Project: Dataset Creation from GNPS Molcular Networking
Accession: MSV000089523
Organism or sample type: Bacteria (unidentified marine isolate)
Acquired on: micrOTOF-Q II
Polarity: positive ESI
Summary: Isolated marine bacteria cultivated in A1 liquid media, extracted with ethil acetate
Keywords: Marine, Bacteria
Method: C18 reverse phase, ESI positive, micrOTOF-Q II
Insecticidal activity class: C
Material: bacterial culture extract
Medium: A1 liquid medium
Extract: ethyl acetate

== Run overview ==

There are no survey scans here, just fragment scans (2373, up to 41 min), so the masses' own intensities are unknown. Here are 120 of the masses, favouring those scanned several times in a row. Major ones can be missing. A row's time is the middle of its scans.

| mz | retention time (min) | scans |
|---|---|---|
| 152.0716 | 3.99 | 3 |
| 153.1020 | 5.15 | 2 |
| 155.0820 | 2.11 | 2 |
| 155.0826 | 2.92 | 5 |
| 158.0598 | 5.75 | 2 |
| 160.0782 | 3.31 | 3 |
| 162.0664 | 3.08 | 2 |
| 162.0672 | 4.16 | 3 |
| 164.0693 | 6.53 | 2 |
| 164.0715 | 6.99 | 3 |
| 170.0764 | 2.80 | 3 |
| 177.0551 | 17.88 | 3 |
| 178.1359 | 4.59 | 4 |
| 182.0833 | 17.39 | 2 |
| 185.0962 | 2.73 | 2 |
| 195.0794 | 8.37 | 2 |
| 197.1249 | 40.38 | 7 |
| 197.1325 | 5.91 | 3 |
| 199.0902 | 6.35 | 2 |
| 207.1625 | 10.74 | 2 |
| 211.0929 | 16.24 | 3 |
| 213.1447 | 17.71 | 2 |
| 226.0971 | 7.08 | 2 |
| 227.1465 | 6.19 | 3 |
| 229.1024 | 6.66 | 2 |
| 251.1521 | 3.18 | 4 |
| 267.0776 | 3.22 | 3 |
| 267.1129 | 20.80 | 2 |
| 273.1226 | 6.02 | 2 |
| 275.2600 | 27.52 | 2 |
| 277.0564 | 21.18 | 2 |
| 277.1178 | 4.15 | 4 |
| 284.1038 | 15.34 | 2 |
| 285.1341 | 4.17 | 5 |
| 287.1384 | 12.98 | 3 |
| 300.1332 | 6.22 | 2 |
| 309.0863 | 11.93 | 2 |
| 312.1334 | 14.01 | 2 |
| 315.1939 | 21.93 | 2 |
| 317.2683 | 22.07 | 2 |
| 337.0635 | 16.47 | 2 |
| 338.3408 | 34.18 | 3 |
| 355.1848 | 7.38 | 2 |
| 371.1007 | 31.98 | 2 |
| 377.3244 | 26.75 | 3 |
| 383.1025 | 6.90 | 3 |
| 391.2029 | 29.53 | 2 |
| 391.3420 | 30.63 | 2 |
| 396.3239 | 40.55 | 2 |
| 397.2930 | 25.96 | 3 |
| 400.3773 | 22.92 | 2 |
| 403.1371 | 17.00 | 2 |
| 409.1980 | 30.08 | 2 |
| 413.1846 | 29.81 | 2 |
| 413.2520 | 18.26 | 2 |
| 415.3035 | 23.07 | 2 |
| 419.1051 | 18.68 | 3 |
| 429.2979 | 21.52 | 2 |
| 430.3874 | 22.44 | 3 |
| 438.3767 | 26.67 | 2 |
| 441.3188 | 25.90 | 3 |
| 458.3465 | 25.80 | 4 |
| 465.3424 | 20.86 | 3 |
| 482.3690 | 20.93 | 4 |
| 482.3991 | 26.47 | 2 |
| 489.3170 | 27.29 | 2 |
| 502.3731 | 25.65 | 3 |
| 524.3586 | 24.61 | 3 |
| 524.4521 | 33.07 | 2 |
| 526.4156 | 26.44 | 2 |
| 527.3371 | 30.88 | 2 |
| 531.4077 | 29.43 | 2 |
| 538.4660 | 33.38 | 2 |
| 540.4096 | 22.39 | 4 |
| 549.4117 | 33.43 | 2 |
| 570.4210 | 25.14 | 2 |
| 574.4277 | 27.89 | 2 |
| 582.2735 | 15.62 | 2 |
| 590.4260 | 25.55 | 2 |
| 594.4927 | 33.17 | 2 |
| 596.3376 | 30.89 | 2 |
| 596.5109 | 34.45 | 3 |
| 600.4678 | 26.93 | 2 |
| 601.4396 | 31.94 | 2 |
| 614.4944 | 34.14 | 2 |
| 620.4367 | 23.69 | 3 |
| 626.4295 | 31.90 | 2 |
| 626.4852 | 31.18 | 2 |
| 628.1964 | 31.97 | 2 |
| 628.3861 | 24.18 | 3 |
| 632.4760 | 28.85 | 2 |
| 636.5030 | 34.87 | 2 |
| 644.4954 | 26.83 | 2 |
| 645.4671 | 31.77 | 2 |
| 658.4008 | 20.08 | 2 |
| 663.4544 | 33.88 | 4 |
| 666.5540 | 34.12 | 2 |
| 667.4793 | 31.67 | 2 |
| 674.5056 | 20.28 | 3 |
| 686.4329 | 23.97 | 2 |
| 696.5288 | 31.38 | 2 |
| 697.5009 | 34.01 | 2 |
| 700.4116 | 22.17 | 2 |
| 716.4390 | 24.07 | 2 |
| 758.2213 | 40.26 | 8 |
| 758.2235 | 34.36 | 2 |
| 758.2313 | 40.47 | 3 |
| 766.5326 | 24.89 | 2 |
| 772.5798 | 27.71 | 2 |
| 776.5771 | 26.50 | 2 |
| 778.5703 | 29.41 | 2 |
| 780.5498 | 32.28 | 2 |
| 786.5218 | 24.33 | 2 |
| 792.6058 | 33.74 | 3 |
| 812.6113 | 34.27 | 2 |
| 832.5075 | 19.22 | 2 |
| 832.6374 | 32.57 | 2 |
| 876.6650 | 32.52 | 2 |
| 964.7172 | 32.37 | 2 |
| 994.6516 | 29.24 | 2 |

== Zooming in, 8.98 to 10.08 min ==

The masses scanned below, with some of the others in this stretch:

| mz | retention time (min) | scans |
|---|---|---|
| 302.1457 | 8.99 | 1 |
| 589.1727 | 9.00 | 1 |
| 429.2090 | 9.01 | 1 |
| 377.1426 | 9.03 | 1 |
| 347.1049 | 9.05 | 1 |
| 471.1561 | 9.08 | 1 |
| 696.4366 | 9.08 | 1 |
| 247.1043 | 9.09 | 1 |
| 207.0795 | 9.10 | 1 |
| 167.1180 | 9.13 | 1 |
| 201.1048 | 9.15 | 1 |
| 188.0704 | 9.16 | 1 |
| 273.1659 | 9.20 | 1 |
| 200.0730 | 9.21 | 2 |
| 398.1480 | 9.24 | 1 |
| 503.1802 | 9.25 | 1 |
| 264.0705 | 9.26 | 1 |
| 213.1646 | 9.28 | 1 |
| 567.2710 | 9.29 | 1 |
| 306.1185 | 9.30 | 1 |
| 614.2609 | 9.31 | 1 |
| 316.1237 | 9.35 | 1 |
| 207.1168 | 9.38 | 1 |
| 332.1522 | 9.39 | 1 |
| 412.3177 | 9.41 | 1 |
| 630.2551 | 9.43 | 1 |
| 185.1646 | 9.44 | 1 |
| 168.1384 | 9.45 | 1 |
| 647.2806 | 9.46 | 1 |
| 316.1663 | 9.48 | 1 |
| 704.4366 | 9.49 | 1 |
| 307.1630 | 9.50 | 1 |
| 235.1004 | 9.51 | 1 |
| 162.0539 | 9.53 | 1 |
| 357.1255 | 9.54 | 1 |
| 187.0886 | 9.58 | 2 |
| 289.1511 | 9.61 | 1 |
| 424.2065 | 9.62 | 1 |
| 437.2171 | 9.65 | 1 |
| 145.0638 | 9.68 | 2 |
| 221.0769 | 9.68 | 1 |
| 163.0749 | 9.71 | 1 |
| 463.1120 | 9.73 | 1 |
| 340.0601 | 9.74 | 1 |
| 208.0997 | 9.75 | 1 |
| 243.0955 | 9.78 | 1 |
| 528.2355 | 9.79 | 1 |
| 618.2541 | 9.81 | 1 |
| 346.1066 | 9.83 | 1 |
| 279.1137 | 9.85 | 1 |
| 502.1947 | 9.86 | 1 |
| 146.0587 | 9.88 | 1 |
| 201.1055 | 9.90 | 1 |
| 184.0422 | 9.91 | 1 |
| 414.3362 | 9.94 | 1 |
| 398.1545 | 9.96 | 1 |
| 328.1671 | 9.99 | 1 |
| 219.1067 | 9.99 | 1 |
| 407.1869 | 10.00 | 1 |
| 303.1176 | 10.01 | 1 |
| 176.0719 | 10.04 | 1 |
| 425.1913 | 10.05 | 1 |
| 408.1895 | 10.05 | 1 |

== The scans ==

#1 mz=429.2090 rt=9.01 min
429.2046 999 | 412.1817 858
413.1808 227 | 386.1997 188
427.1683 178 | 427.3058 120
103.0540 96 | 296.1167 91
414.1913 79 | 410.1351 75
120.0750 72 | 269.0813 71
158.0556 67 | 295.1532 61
Neutral losses: NH3 to 412.1817, HNCO to 386.1997. Candidate ion formulas, none certain: C22H29N4O5+ 0.15. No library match.

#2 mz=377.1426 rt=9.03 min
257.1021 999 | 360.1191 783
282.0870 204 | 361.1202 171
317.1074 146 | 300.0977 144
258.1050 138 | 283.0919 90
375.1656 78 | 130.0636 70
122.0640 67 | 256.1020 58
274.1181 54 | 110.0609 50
Candidate ion formulas, none certain: C15H22N4NaO6+ 0.23. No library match.

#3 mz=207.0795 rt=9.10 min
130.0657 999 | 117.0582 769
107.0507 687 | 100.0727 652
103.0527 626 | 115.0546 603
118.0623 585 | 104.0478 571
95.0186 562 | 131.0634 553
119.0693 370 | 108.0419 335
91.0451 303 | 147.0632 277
By mass alone: 119.0693 C5H11O3+. Formula: undetermined. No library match.

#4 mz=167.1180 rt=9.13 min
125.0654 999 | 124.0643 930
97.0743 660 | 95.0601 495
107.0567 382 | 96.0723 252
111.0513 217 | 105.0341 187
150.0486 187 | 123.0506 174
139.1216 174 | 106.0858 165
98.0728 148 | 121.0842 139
Ion formula probably C9H15N2O+. A better scan would help confirm this. Some main peaks are unassigned, so the spectrum may be mixed.

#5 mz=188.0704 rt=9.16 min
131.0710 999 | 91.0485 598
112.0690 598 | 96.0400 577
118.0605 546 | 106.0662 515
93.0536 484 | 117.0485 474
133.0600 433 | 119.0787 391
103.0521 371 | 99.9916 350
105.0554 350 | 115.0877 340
By mass alone: 115.0877 C5H11N2O+, 93.0536 C3H9O3+. Formula: undetermined. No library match.

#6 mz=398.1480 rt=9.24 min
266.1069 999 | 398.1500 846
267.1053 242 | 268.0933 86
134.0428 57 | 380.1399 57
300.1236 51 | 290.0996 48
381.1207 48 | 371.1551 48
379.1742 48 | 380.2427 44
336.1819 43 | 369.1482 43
Likely formula C16H23N5O5S ([M+H]+, ion C16H24N5O5S+). A better scan would help confirm this.
Peak formulas, by exact mass: 398.1500 = C16H24N5O5S+ precursor; 381.1207 = C16H21N4O5S+ (loss of NH3); 380.1399 = C16H22N5O4S+ (loss of H2O); 266.1069 = C11H16N5OS+
Candidates for C16H23N5O5S [M+H]+, with the chance of each: 2-Methylthioribosyl-trans-zeatin, CSc1nc(NCC=C(C)CO)c2ncn(C3OC(CO)C(O)C3O)c2n1 (11%); CSc1nc(NC(O)C=C(C)C)c2ncn(C3OC(CO)C(O)C3O)c2n1 (8%); something else (81%)

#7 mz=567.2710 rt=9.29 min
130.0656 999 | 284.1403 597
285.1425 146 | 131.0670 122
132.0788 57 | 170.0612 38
Ion formula C32H35N6O4+; adduct and structure open.
Peak formulas, by exact mass: 132.0788 = C9H10N+; 130.0656 = C9H8N+

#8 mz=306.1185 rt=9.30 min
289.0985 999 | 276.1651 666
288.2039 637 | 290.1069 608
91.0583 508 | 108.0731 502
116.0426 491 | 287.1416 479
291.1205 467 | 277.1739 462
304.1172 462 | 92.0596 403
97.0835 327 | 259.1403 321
Ion formula C16H17N3NaO2+; adduct and structure open. Another ion of the same compound would help confirm this. Some main peaks are unassigned, so the spectrum may be mixed.

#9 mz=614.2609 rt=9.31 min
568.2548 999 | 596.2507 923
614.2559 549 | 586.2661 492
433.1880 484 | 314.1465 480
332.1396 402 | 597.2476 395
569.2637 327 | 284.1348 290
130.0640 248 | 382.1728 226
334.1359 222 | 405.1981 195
Neutral losses: H2O to 596.2507, CO to 586.2661, CH2O2 to 568.2548. Candidate ion formulas, none certain: C32H40NO11+ 0.66; C25H45NO14P+ 0.20. If right, neutral C32H39NO11, [M+H]+. If C32H40NO11+: assigned ions: 596.2507 C32H38NO10+, 586.2661 C31H40NO10+, 568.2548 C31H38NO9+, 382.1728 C15H28NO10+, 334.1359 C10H24NO11+, 332.1396 C25H18N+, 314.1465 C11H24NO9+, 284.1348 C10H22NO8+, 130.0640 C9H8N+. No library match.

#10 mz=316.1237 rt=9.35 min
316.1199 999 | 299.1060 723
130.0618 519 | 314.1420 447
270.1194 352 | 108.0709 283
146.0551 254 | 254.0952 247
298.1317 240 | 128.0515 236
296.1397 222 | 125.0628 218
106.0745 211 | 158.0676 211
Neutral losses: CH2O2 to 270.1194. Formula: undetermined. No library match.

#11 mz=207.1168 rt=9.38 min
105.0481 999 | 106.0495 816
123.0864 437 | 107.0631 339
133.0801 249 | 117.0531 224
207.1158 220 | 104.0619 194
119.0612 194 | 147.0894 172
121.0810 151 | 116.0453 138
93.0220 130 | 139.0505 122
Formula: undetermined. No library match.

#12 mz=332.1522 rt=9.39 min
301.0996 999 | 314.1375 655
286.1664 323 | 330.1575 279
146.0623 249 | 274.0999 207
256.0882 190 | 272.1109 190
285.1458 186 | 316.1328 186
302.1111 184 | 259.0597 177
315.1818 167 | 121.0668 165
Neutral losses: H2O to 314.1375. Formula: undetermined. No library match.

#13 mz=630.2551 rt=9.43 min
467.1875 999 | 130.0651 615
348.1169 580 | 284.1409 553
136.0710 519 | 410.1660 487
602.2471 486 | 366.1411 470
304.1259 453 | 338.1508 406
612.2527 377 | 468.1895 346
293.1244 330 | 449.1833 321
Formula: undetermined. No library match.

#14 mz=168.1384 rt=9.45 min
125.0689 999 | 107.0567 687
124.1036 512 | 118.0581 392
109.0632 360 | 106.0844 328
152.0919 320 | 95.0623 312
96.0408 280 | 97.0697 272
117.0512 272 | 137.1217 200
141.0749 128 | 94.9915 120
Ion formula probably C10H18NO+. Some main peaks are unassigned, so the spectrum may be mixed.

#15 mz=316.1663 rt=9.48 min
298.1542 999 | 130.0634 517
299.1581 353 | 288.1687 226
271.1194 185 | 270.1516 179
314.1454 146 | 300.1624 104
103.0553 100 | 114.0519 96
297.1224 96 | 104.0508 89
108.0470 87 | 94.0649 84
Ion formula probably C17H22N3O3+.
Peak formulas, by exact mass: 298.1542 = C17H20N3O2+ (loss of H2O); 288.1687 = C16H22N3O2+ (loss of CO); 130.0634 = C9H8N+; 104.0508 = C7H6N+; 103.0553 = C8H7+; 94.0649 = C6H8N+

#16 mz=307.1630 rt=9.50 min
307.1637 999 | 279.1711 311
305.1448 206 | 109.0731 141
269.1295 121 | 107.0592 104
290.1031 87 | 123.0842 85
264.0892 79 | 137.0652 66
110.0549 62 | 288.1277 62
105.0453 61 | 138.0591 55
Formula: undetermined. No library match.

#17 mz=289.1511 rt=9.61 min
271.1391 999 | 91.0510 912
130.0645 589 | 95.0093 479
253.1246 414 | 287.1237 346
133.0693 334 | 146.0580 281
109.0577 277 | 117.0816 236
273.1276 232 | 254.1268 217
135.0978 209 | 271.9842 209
Neutral losses: H2O to 271.1391. Candidate ion formulas, none certain: C11H21N4O5+ 0.12. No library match.

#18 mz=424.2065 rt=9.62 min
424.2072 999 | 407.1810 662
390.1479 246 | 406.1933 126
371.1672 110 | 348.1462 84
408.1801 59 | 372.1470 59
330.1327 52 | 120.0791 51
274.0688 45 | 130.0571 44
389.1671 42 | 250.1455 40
Neutral losses: NH3 to 407.1810, H2O to 406.1933. Candidate ion formulas, none certain: C24H30N3O2S+ 0.76. If right, neutral C24H29N3O2S, [M+H]+. If C24H30N3O2S+: fragment formulas: 407.1810 C24H27N2O2S+, 406.1933 C24H28N3OS+, 389.1671 C24H25N2OS+, 372.1470 C23H22N3S+, 330.1327 C22H20NS+, 120.0791 C8H10N+. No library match.

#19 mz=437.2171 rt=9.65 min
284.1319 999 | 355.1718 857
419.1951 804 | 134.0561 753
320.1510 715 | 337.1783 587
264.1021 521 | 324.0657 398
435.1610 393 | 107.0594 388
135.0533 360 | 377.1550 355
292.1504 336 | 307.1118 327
Formula: undetermined. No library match.

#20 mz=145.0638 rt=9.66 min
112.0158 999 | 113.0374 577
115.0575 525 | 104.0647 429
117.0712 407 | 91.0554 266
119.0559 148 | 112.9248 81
Ion formula probably C10H9O+. Some main peaks are unassigned, so the spectrum may be mixed.

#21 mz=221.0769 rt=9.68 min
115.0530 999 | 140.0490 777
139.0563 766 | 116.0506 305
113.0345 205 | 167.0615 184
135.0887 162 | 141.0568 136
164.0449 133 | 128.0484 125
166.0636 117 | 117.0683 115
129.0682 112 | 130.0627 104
Candidate ion formulas, none certain: C11H13N2OS+ 0.57. If right, neutral C11H12N2OS, [M+H]+. If C11H13N2OS+: fragments: 140.0490 C10H6N+, 139.0563 C8H11S+, 130.0627 C9H8N+, 129.0682 C10H9+, 128.0484 C9H6N+, 117.0683 C9H9+, 115.0530 C9H7+. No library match.

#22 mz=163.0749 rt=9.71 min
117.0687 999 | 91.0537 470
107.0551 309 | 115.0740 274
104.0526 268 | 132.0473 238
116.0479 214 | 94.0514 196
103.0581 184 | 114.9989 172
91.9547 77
Likely formula C10H10O2 ([M+H]+, ion C10H11O2+).

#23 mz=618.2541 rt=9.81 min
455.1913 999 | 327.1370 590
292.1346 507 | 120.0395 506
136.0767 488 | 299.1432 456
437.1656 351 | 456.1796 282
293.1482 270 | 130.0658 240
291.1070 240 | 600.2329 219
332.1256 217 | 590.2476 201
Candidate ion formulas, none certain: C31H40NO12+ 0.22. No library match.

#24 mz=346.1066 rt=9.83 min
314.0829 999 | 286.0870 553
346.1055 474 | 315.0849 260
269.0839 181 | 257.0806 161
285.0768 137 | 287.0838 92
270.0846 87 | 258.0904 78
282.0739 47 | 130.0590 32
Candidate ion formulas, none certain: C21H16NO4+ 0.51. If C21H16NO4+: peaks explained: 314.0829 C20H12NO3+, 286.0870 C19H12NO2+, 282.0739 C16H12NO4+, 258.0904 C18H12NO+, 257.0806 C15H13O4+. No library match.

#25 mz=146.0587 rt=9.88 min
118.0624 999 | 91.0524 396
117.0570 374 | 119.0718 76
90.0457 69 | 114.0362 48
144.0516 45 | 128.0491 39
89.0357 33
Ion formula C9H8NO+; adduct and structure open. A better scan would help confirm this.

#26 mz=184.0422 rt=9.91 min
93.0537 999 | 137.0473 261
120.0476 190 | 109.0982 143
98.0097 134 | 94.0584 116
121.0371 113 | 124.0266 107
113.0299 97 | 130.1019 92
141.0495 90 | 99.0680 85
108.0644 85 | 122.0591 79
By mass alone: 108.0644 C3H10NO3+. Formula: undetermined. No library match.

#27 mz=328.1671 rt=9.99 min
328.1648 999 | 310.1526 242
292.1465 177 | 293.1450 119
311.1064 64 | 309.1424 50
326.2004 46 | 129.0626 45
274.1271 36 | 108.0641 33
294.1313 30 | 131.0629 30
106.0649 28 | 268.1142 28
Neutral losses: H2O to 310.1526, 2 H2O to 292.1465. By mass alone: 108.0641 C3H10NO3+. Formula: undetermined. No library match.

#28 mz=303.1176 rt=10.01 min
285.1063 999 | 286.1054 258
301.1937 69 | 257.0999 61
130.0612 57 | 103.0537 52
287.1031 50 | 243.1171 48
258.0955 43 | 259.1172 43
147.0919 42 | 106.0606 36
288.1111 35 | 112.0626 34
Neutral losses: H2O to 285.1063. Candidate ion formulas, none certain: C12H19N2O7+ 0.39. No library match.

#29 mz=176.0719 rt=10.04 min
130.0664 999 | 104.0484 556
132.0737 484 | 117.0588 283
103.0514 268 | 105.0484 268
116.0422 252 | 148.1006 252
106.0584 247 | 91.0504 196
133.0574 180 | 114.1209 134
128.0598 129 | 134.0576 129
Likely formula C10H9NO2 ([M+H]+, ion C10H10NO2+). Some main peaks are unassigned, so the spectrum may be mixed.

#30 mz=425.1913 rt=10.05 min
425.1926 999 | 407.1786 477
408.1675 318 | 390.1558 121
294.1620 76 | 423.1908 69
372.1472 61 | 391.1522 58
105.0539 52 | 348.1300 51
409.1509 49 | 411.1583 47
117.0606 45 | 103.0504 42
Neutral losses: H2O to 407.1786. Candidate ion formulas, none certain: C20H29N2O8+ 0.83. If C20H29N2O8+: assigned ions: 408.1675 C20H26NO8+, 407.1786 C20H27N2O7+, 391.1522 C19H23N2O7+, 390.1558 C20H24NO7+, 105.0539 C4H9O3+, 103.0504 C3H7N2O2+. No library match.

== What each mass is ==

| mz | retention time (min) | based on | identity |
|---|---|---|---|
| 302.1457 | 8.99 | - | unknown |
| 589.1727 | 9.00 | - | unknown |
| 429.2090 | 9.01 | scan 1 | unknown |
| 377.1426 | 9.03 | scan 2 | unknown |
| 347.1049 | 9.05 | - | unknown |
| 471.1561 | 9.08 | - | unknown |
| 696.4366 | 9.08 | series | likely an ethoxylated polymer, in a series 44.026 Da apart in neutral mass |
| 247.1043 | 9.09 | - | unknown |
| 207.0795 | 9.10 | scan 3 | unknown |
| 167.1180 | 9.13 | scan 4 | tentatively C9H15N2O+ (the spectrum may be mixed) |
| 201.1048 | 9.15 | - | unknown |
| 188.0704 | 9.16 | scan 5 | unknown |
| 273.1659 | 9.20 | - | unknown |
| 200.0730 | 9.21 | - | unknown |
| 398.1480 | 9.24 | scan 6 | probably C16H23N5O5S [M+H]+ |
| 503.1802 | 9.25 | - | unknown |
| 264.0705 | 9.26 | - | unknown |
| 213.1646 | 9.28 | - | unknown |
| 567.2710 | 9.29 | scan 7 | C32H35N6O4+ |
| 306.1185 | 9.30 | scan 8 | probably C16H17N3NaO2+ (the spectrum may be mixed) |
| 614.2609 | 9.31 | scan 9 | unknown |
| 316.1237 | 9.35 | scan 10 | unknown |
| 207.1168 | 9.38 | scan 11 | unknown |
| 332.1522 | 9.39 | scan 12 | unknown |
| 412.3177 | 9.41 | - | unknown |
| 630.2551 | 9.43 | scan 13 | unknown |
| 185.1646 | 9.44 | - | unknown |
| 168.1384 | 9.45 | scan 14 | tentatively C10H18NO+ (the spectrum may be mixed) |
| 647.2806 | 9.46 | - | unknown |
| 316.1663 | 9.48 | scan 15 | tentatively C17H22N3O3+ |
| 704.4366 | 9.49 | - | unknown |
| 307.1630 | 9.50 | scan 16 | unknown |
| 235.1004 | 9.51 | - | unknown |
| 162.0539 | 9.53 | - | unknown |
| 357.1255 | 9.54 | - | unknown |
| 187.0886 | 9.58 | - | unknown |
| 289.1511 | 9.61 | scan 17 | unknown |
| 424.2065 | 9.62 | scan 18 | unknown |
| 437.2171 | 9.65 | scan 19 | unknown |
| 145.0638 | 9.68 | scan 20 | tentatively C10H9O+ (the spectrum may be mixed) |
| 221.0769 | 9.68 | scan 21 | unknown |
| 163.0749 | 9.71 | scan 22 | probably C10H10O2 [M+H]+ |
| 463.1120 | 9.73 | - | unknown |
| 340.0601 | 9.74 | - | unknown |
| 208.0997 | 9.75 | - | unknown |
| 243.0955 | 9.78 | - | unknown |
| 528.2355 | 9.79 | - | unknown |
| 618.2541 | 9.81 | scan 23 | unknown |
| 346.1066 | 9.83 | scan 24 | unknown |
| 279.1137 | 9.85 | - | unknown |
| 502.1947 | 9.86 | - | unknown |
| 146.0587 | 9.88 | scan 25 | probably C9H8NO+ |
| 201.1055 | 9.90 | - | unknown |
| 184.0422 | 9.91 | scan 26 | unknown |
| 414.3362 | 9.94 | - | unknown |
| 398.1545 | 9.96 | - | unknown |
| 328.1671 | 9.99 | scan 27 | unknown |
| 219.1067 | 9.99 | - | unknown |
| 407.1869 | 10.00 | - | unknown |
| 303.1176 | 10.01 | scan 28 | unknown |
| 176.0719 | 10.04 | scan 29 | probably C10H9NO2 [M+H]+ (the spectrum may be mixed) |
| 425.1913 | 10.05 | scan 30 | unknown |
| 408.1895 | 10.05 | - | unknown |